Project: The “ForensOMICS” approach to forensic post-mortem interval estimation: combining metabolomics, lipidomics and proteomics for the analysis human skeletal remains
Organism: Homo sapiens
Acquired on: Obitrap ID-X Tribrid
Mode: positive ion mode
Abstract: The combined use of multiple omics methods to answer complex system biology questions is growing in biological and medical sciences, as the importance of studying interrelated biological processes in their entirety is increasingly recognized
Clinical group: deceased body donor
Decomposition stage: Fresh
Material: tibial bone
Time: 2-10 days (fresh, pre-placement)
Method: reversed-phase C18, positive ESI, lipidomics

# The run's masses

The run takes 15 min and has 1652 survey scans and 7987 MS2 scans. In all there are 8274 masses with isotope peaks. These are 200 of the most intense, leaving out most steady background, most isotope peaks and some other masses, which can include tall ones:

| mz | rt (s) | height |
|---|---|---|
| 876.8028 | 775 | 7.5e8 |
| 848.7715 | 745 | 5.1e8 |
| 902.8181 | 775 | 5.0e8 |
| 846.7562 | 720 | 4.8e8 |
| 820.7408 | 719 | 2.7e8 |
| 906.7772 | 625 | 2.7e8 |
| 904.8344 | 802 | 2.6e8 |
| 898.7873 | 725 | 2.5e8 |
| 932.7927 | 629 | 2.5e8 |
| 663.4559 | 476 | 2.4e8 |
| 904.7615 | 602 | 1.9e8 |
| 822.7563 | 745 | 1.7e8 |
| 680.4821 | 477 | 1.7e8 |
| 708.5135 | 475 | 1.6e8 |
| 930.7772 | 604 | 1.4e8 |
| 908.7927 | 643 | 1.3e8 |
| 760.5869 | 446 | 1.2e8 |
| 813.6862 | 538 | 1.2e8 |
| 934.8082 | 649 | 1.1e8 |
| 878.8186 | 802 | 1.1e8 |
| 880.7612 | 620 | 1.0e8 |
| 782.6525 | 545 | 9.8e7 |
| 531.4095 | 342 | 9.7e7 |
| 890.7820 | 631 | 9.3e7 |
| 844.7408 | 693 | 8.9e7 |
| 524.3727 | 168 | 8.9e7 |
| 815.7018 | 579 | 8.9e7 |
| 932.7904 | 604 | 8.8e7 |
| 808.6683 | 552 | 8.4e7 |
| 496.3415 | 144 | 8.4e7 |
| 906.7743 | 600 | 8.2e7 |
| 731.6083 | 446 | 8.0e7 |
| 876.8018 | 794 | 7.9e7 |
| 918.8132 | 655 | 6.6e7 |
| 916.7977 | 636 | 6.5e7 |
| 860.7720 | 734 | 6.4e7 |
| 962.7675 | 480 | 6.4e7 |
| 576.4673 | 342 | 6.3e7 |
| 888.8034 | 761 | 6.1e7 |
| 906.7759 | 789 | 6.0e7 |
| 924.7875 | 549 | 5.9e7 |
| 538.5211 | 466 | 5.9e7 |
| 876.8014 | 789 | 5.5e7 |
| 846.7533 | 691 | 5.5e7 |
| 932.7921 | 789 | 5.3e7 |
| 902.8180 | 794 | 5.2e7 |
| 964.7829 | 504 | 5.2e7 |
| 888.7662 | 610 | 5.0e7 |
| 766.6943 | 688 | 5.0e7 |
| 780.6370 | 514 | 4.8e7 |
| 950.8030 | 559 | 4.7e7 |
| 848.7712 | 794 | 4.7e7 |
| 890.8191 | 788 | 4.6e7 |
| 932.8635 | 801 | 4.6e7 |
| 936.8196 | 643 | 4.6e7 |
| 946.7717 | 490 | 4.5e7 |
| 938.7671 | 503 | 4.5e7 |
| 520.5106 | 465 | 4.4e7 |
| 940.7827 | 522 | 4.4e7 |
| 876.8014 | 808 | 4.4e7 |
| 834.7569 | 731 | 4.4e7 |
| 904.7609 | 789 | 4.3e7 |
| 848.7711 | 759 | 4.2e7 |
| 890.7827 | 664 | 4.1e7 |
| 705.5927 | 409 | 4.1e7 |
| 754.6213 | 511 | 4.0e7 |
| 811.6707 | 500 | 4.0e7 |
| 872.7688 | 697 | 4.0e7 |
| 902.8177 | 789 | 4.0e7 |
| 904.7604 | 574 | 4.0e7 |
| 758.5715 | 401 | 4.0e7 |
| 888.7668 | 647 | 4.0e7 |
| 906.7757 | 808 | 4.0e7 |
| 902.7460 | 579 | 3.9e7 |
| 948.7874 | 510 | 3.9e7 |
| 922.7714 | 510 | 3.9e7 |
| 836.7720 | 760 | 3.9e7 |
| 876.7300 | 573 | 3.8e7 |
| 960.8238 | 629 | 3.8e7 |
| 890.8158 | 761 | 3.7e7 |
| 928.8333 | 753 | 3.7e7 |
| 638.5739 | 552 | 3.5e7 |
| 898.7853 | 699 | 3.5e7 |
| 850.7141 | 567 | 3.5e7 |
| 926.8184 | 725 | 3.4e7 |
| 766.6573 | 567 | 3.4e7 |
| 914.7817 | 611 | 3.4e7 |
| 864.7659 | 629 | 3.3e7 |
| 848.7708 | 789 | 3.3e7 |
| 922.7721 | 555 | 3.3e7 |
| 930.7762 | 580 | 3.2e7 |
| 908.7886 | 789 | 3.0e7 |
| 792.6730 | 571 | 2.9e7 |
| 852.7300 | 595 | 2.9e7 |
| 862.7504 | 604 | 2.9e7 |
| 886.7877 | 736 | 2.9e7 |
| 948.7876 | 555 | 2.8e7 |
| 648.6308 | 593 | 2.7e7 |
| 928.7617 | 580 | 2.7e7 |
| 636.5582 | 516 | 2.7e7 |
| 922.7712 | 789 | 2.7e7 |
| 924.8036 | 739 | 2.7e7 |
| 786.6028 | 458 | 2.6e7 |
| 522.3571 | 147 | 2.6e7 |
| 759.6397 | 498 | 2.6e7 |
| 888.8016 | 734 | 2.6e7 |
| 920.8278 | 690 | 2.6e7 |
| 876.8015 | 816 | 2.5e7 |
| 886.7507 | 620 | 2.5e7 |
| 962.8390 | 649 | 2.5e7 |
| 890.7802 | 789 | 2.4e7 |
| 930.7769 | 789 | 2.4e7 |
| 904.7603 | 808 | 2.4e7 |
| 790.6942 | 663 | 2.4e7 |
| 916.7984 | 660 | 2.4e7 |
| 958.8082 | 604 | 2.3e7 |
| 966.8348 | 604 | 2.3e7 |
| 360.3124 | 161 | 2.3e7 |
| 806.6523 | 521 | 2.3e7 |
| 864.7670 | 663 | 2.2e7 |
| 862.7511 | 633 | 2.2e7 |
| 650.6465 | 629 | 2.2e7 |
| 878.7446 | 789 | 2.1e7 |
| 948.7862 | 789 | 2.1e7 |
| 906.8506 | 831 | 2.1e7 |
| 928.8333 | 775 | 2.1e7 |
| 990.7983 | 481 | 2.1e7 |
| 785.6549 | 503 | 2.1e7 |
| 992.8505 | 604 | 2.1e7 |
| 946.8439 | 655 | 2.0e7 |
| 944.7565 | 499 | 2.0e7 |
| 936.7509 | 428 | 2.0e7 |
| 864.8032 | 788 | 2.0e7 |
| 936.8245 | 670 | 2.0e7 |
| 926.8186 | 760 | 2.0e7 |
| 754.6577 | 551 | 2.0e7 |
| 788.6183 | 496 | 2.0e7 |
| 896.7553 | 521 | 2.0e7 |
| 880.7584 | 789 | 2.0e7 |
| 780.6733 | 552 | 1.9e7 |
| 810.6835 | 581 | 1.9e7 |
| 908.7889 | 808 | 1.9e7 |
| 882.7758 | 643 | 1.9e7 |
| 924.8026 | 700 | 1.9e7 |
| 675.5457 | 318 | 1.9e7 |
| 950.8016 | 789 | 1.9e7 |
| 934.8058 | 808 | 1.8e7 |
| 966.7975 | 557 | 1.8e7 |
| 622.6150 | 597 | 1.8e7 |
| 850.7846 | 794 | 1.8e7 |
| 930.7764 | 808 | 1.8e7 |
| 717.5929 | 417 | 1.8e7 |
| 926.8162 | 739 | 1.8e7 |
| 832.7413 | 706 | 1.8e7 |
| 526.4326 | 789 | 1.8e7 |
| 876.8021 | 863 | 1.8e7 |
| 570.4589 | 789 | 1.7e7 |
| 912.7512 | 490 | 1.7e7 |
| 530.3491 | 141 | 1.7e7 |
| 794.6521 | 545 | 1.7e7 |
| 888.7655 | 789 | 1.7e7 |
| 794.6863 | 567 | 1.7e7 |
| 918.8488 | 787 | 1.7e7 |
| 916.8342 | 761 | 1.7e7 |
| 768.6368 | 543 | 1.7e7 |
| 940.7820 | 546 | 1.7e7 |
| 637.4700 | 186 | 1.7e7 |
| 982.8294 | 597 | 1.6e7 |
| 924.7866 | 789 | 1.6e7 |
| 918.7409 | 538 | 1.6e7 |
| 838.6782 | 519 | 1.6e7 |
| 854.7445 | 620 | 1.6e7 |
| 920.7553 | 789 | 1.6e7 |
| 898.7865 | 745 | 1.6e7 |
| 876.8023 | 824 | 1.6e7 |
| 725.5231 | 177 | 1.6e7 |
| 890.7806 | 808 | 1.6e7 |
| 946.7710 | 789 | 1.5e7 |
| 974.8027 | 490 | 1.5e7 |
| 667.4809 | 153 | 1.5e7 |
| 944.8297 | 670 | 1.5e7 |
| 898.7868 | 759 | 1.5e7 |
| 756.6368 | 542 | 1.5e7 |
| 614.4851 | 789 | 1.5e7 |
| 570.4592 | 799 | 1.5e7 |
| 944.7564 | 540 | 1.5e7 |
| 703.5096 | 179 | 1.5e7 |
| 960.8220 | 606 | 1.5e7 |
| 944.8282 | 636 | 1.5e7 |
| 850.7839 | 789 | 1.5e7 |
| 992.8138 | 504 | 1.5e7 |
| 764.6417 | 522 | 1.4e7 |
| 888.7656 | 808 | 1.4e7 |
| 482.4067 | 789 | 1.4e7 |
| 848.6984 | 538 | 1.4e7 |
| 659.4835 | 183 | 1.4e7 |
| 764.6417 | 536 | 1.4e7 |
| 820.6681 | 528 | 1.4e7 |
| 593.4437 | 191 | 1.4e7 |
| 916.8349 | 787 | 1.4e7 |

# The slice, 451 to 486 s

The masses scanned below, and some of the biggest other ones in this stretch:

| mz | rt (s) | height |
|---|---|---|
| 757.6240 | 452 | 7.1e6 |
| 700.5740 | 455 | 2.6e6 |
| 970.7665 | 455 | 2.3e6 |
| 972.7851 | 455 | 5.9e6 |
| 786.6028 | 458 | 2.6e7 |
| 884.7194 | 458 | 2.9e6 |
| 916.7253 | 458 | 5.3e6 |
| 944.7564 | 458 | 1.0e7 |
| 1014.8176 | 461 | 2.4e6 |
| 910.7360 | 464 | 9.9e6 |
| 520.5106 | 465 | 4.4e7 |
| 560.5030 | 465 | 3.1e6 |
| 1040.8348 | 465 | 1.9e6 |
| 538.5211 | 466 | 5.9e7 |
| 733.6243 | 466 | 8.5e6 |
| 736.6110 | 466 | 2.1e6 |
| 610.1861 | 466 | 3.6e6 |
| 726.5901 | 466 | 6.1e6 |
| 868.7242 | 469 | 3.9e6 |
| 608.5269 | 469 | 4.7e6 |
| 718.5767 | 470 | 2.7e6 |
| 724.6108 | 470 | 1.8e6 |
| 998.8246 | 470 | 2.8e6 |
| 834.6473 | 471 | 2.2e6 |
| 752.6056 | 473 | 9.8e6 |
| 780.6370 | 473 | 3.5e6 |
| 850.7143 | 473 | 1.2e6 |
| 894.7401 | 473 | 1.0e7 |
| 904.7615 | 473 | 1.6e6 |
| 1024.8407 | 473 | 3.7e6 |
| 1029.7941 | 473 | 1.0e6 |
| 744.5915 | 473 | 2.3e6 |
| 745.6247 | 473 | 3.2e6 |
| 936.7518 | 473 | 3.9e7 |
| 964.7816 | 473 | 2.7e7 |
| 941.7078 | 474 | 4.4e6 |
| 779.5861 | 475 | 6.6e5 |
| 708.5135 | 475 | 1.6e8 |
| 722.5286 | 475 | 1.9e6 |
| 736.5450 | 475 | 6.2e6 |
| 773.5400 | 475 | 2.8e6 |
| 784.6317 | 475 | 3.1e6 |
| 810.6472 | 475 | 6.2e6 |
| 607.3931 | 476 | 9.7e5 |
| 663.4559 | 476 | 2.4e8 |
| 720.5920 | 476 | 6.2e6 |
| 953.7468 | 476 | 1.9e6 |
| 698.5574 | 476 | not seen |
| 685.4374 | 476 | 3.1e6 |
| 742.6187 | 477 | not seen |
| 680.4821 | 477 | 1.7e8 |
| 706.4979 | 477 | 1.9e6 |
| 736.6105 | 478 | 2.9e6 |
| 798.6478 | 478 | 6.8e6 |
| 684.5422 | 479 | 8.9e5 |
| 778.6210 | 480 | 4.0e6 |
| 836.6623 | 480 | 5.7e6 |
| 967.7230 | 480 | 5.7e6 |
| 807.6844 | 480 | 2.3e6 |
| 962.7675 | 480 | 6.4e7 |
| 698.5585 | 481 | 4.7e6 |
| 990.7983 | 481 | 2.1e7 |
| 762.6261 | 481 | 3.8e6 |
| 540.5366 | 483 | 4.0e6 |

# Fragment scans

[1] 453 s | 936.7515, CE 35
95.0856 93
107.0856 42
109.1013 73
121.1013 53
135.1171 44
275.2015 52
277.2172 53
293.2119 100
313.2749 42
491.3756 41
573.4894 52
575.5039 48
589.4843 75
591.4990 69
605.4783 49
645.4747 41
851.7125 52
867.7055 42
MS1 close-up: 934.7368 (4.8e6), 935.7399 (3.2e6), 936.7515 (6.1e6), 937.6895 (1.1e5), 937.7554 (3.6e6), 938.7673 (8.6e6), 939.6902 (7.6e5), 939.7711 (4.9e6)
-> Ion formula probably C55H102NO10+.

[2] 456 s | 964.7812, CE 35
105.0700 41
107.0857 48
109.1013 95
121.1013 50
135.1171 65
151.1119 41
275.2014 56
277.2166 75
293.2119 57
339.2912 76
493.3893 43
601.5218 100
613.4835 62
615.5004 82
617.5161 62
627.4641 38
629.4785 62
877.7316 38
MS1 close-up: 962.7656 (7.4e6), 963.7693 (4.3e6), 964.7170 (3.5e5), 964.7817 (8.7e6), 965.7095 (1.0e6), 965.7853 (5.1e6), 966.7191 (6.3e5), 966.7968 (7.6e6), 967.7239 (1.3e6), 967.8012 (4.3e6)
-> Low-mass fragments fit 151.1119 C10H15O+, 109.1013 C8H13+, 107.0857 C8H11+, 105.0700 C8H9+. Formula: undetermined. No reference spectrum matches.

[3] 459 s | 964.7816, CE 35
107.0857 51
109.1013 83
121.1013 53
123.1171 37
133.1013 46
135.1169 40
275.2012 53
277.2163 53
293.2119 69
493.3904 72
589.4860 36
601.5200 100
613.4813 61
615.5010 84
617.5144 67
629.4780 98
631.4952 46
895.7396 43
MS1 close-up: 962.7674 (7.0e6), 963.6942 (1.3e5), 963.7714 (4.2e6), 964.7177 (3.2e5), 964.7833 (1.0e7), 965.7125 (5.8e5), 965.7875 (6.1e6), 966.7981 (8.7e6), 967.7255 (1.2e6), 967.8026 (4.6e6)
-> Low-mass fragments fit 133.1013 C10H13+, 123.1171 C9H15+, 109.1013 C8H13+, 107.0857 C8H11+. Formula: undetermined. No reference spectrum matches.

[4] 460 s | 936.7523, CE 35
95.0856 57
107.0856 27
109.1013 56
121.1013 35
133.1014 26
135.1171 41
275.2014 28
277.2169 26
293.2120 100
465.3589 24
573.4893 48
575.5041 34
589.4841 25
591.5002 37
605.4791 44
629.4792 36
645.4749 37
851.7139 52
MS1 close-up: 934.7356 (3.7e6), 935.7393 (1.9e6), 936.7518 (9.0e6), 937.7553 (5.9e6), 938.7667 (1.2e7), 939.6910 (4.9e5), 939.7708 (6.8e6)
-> Low-mass fragments fit 133.1014 C10H13+, 109.1013 C8H13+, 107.0856 C8H11+, 95.0856 C7H11+. Formula: undetermined. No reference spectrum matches.

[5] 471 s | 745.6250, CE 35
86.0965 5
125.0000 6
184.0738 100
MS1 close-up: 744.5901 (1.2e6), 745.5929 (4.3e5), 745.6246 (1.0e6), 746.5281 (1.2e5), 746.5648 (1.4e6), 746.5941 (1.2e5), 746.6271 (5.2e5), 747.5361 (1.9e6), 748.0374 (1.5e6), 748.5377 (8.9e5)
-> C42H86N2O6P+; most likely C42H85N2O6P as [M+H]+. No structure assigned.

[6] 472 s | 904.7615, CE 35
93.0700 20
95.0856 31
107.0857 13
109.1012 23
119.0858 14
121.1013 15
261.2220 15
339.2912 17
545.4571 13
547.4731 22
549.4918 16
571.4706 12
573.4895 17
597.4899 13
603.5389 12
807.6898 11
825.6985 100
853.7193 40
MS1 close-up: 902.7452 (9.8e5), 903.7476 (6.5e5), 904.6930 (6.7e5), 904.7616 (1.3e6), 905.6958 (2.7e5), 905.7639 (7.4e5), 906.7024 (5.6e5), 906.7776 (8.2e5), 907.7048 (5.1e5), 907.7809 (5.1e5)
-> Low-mass fragments fit 119.0858 C9H11+, 109.1012 C8H13+, 107.0857 C8H11+, 95.0856 C7H11+, 93.0700 C7H9+. Formula: undetermined. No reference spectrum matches.

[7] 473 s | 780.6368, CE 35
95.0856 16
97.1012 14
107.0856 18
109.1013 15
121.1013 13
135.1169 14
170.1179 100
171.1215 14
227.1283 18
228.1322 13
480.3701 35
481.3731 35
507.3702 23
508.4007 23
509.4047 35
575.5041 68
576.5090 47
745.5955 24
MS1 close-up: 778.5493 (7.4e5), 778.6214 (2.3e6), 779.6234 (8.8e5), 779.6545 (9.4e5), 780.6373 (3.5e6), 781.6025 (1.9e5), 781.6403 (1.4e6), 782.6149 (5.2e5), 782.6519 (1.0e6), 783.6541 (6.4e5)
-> Low-mass fragments fit 170.1179 C9H16NO2+, 109.1013 C8H13+, 107.0856 C8H11+, 97.1012 C7H13+, 95.0856 C7H11+. Formula: undetermined. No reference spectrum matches.

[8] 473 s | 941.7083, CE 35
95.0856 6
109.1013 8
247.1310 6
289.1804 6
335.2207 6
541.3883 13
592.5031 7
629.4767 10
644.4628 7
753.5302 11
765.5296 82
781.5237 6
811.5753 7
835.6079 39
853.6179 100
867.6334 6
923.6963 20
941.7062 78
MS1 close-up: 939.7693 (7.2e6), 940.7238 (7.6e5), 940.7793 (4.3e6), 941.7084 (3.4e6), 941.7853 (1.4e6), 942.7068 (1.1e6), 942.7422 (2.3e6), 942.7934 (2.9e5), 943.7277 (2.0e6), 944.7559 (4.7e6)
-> Precursor loses H2O to 923.6963. Low-mass fragments fit 109.1013 C8H13+, 95.0856 C7H11+. Formula: undetermined. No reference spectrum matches.

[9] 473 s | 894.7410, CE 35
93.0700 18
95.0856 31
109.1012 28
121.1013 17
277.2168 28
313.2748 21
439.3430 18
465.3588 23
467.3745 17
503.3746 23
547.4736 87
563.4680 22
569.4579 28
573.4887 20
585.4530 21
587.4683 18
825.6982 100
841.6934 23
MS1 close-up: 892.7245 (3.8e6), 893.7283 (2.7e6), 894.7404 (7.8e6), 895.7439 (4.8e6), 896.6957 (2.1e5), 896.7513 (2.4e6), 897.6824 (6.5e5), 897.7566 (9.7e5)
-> Low-mass fragments fit 109.1012 C8H13+, 95.0856 C7H11+, 93.0700 C7H9+. Formula: undetermined. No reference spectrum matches.

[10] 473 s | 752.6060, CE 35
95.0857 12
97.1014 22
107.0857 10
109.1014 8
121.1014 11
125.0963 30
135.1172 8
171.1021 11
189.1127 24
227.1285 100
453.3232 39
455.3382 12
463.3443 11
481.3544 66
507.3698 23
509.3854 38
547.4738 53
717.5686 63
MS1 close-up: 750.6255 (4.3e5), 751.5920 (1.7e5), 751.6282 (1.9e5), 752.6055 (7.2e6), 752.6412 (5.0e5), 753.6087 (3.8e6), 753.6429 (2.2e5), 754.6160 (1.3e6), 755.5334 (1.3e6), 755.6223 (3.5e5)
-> Precursor loses H2O + NH3 to 717.5686. Ion formula probably C44H82NO8+.

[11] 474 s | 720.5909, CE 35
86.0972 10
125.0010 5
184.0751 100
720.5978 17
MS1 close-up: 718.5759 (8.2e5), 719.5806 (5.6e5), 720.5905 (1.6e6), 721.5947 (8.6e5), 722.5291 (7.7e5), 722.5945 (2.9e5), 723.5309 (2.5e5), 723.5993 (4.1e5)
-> The ion is C40H83NO7P+.

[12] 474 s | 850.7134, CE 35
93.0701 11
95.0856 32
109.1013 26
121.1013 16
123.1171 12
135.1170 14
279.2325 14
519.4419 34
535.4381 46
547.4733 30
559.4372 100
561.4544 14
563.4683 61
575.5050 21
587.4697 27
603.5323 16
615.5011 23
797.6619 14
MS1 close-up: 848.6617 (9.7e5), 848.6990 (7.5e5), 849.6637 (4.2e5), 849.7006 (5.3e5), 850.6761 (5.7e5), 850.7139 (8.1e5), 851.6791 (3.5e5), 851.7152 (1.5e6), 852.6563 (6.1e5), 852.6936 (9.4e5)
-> Low-mass fragments fit 123.1171 C9H15+, 109.1013 C8H13+, 95.0856 C7H11+, 93.0701 C7H9+. Formula: undetermined. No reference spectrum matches.

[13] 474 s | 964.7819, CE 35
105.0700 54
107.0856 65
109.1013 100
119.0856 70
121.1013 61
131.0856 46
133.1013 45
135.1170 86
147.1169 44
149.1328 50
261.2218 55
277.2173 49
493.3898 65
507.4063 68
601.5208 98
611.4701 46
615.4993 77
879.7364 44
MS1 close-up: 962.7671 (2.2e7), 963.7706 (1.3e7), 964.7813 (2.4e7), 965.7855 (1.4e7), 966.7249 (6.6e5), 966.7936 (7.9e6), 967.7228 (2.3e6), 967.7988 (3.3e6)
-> Low-mass fragments fit 149.1328 C11H17+, 119.0856 C9H11+, 109.1013 C8H13+, 107.0856 C8H11+, 105.0700 C8H9+. Formula: undetermined. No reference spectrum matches.

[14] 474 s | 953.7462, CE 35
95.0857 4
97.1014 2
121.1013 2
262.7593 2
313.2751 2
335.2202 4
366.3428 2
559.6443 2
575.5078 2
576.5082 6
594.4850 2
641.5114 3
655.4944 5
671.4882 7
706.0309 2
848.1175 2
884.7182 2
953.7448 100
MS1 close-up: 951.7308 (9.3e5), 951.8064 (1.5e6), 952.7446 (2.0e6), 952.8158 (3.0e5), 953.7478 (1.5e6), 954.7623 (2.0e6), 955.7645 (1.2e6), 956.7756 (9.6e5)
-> Ion formula probably C59H101O9+.

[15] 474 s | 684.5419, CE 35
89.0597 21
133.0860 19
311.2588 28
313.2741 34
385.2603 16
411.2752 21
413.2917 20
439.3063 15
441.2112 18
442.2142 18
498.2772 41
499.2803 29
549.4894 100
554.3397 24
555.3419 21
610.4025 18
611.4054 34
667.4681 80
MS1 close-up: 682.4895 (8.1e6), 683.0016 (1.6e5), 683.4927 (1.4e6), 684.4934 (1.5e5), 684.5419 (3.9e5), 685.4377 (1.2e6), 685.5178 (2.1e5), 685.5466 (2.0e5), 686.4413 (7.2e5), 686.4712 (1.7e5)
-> Low-mass fragments fit 133.0860 C6H13O3+, 89.0597 C4H9O2+. Formula: undetermined. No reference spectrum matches.

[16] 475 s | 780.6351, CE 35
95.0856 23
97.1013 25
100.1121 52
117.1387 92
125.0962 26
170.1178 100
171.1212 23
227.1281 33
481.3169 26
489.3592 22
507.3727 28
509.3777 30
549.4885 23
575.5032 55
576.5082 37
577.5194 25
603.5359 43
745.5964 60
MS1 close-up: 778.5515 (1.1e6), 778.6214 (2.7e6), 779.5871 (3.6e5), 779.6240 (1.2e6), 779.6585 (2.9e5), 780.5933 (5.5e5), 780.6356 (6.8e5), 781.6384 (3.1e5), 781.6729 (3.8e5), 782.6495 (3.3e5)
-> Precursor loses H2O + NH3 to 745.5964. Ion formula probably C46H86NO8+.

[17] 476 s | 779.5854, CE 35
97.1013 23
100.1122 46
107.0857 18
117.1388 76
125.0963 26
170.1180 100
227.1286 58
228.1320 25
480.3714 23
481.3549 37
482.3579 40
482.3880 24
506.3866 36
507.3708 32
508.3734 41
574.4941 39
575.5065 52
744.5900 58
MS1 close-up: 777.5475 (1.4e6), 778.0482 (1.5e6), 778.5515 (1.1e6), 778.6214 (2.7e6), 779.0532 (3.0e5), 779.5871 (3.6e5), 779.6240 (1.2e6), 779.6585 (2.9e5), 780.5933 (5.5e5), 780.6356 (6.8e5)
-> Low-mass fragments fit 170.1180 C9H16NO2+, 125.0963 C8H13O+, 117.1388 C6H17N2+, 100.1122 C6H14N+, 97.1013 C7H13+. Formula: undetermined. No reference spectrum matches. The spectrum may be mixed.

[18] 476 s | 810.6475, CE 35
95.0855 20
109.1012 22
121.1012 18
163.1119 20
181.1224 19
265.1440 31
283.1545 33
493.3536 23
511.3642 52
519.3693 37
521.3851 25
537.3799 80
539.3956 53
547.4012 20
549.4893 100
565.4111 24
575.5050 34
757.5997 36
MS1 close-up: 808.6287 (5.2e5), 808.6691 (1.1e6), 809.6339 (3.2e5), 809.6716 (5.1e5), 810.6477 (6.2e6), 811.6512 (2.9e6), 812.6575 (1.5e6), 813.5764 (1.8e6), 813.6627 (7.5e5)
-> Ion formula probably C47H88NO9+.

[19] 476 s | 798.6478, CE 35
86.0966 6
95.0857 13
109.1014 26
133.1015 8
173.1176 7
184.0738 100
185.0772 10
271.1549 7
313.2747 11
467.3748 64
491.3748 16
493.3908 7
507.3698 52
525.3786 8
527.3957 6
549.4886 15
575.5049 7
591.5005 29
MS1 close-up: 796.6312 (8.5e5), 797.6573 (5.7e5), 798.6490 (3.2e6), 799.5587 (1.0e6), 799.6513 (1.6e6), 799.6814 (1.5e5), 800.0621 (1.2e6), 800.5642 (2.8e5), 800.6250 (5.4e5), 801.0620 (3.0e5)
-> Low-mass fragments fit 173.1176 C9H17O3+, 133.1015 C10H13+, 109.1014 C8H13+, 95.0857 C7H11+, 86.0966 C5H12N+. Formula: undetermined. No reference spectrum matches.

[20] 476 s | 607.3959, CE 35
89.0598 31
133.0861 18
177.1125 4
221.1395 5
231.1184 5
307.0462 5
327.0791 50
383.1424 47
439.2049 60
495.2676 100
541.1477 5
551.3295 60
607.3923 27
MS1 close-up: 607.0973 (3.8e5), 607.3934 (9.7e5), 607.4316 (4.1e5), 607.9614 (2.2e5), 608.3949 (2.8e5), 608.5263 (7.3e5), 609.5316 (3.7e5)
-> Ion formula probably C38H56O4P+. The spectrum may be mixed.

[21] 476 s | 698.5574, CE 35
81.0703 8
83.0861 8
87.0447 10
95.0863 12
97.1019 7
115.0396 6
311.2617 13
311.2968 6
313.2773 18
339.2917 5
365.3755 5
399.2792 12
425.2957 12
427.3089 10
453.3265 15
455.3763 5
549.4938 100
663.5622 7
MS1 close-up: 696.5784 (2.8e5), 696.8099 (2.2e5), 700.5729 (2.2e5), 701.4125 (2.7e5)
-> Ion formula probably C40H76NO8+. This scan alone may not settle the call.

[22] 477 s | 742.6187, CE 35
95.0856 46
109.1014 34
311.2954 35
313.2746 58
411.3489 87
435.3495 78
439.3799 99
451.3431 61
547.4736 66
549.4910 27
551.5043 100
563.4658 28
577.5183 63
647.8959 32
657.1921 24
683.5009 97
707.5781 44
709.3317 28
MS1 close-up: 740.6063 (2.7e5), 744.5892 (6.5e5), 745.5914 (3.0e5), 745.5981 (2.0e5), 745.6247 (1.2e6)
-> Precursor loses H2O + NH3 to 707.5781. Ion formula probably C43H84NO8+. This scan alone may not settle the call.

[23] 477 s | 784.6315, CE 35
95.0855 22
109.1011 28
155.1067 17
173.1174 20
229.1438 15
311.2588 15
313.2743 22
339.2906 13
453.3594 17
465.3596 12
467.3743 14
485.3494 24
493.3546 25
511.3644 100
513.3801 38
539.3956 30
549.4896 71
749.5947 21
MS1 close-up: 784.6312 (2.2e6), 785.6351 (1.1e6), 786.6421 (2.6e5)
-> Precursor loses H2O + NH3 to 749.5947. Low-mass fragments fit 173.1174 C9H17O3+, 155.1067 C9H15O2+, 109.1011 C8H13+, 95.0855 C7H11+. Formula: undetermined. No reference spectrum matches.

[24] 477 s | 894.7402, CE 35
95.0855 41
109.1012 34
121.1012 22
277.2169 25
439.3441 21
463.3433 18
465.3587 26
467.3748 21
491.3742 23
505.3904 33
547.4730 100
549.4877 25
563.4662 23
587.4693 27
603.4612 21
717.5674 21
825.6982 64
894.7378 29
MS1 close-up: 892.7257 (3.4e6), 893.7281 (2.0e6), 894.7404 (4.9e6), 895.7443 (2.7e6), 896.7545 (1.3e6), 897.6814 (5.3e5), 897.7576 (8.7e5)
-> Low-mass fragments fit 109.1012 C8H13+, 95.0855 C7H11+. Formula: undetermined. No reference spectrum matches.

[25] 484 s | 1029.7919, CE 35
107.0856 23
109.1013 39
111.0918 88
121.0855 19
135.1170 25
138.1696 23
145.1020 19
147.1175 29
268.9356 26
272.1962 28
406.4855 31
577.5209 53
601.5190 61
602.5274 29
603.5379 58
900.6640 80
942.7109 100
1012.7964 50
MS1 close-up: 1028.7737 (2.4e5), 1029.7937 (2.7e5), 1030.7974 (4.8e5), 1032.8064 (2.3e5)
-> Low-mass fragments fit 147.1175 C11H15+, 145.1020 C11H13+, 111.0918 C6H11N2+, 109.1013 C8H13+, 107.0856 C8H11+. Formula: undetermined. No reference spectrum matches.

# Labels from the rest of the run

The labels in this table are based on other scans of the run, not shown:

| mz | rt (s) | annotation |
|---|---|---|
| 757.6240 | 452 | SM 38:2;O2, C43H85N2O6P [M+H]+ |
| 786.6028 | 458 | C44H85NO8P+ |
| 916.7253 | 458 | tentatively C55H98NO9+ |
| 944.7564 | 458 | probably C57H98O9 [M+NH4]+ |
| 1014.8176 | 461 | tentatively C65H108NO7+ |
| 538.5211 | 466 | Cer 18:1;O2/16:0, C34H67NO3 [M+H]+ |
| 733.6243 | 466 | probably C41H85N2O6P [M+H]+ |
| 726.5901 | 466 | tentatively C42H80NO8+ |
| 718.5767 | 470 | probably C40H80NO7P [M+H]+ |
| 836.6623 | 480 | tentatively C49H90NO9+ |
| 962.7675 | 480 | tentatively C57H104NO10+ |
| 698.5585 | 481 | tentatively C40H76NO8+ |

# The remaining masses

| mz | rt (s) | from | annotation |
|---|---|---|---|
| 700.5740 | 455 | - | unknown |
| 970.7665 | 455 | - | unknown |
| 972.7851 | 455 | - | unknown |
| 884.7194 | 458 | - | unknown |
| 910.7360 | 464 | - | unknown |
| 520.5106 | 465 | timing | probably [M+H-H2O]+ of the molecule that gives 538.5211 (Cer 18:1;O2/16:0) |
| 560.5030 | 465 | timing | probably [M+Na]+ of the molecule that gives 538.5211 (Cer 18:1;O2/16:0) |
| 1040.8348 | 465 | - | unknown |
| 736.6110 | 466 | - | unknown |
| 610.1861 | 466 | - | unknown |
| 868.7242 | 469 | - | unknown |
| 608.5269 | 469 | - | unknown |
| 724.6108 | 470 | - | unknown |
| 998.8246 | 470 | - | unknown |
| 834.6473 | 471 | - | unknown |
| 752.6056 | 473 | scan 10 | tentatively C44H82NO8+ |
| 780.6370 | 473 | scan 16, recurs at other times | tentatively C46H86NO8+ (perhaps background, or a peak's tail) |
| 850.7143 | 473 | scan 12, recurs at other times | unknown (perhaps background, or a peak's tail) |
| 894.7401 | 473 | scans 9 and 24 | unknown |
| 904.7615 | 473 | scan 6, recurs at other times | unknown (perhaps background, or a peak's tail) |
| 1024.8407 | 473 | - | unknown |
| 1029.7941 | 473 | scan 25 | unknown |
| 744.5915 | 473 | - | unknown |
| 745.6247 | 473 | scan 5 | probably C42H85N2O6P [M+H]+ |
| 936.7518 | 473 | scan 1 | tentatively C55H102NO10+ |
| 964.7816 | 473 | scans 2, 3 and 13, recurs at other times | unknown (perhaps background, or a peak's tail) |
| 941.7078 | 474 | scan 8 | unknown |
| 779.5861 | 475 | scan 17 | unknown |
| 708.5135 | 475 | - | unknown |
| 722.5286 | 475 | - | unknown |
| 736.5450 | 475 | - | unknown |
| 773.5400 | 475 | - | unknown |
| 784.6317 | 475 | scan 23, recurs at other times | unknown (perhaps background, or a peak's tail) |
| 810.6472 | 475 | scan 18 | tentatively C47H88NO9+ |
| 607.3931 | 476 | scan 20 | tentatively C38H56O4P+ (the spectrum may be mixed) |
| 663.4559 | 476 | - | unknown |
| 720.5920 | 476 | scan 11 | C40H83NO7P+ |
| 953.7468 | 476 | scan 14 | tentatively C59H101O9+ |
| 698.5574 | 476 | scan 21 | tentatively C40H76NO8+ (not in the survey scan, so doubtful) |
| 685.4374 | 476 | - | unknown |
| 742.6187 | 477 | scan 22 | tentatively C43H84NO8+ (not in the survey scan, so doubtful) |
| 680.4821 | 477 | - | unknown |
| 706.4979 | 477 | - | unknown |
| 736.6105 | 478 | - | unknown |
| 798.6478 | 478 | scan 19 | unknown |
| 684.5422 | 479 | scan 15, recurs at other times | unknown (perhaps background, or a peak's tail) |
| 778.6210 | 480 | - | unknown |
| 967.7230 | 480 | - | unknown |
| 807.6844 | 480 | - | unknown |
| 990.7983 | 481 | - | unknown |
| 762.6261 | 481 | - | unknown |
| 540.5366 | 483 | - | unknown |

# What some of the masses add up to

- At 466 s, 3 masses probably come from one molecule, Cer 18:1;O2/16:0 (C34H67NO3): 538.5211 [M+H]+, 560.5030 [M+Na]+ and 520.5106 [M+H-H2O]+.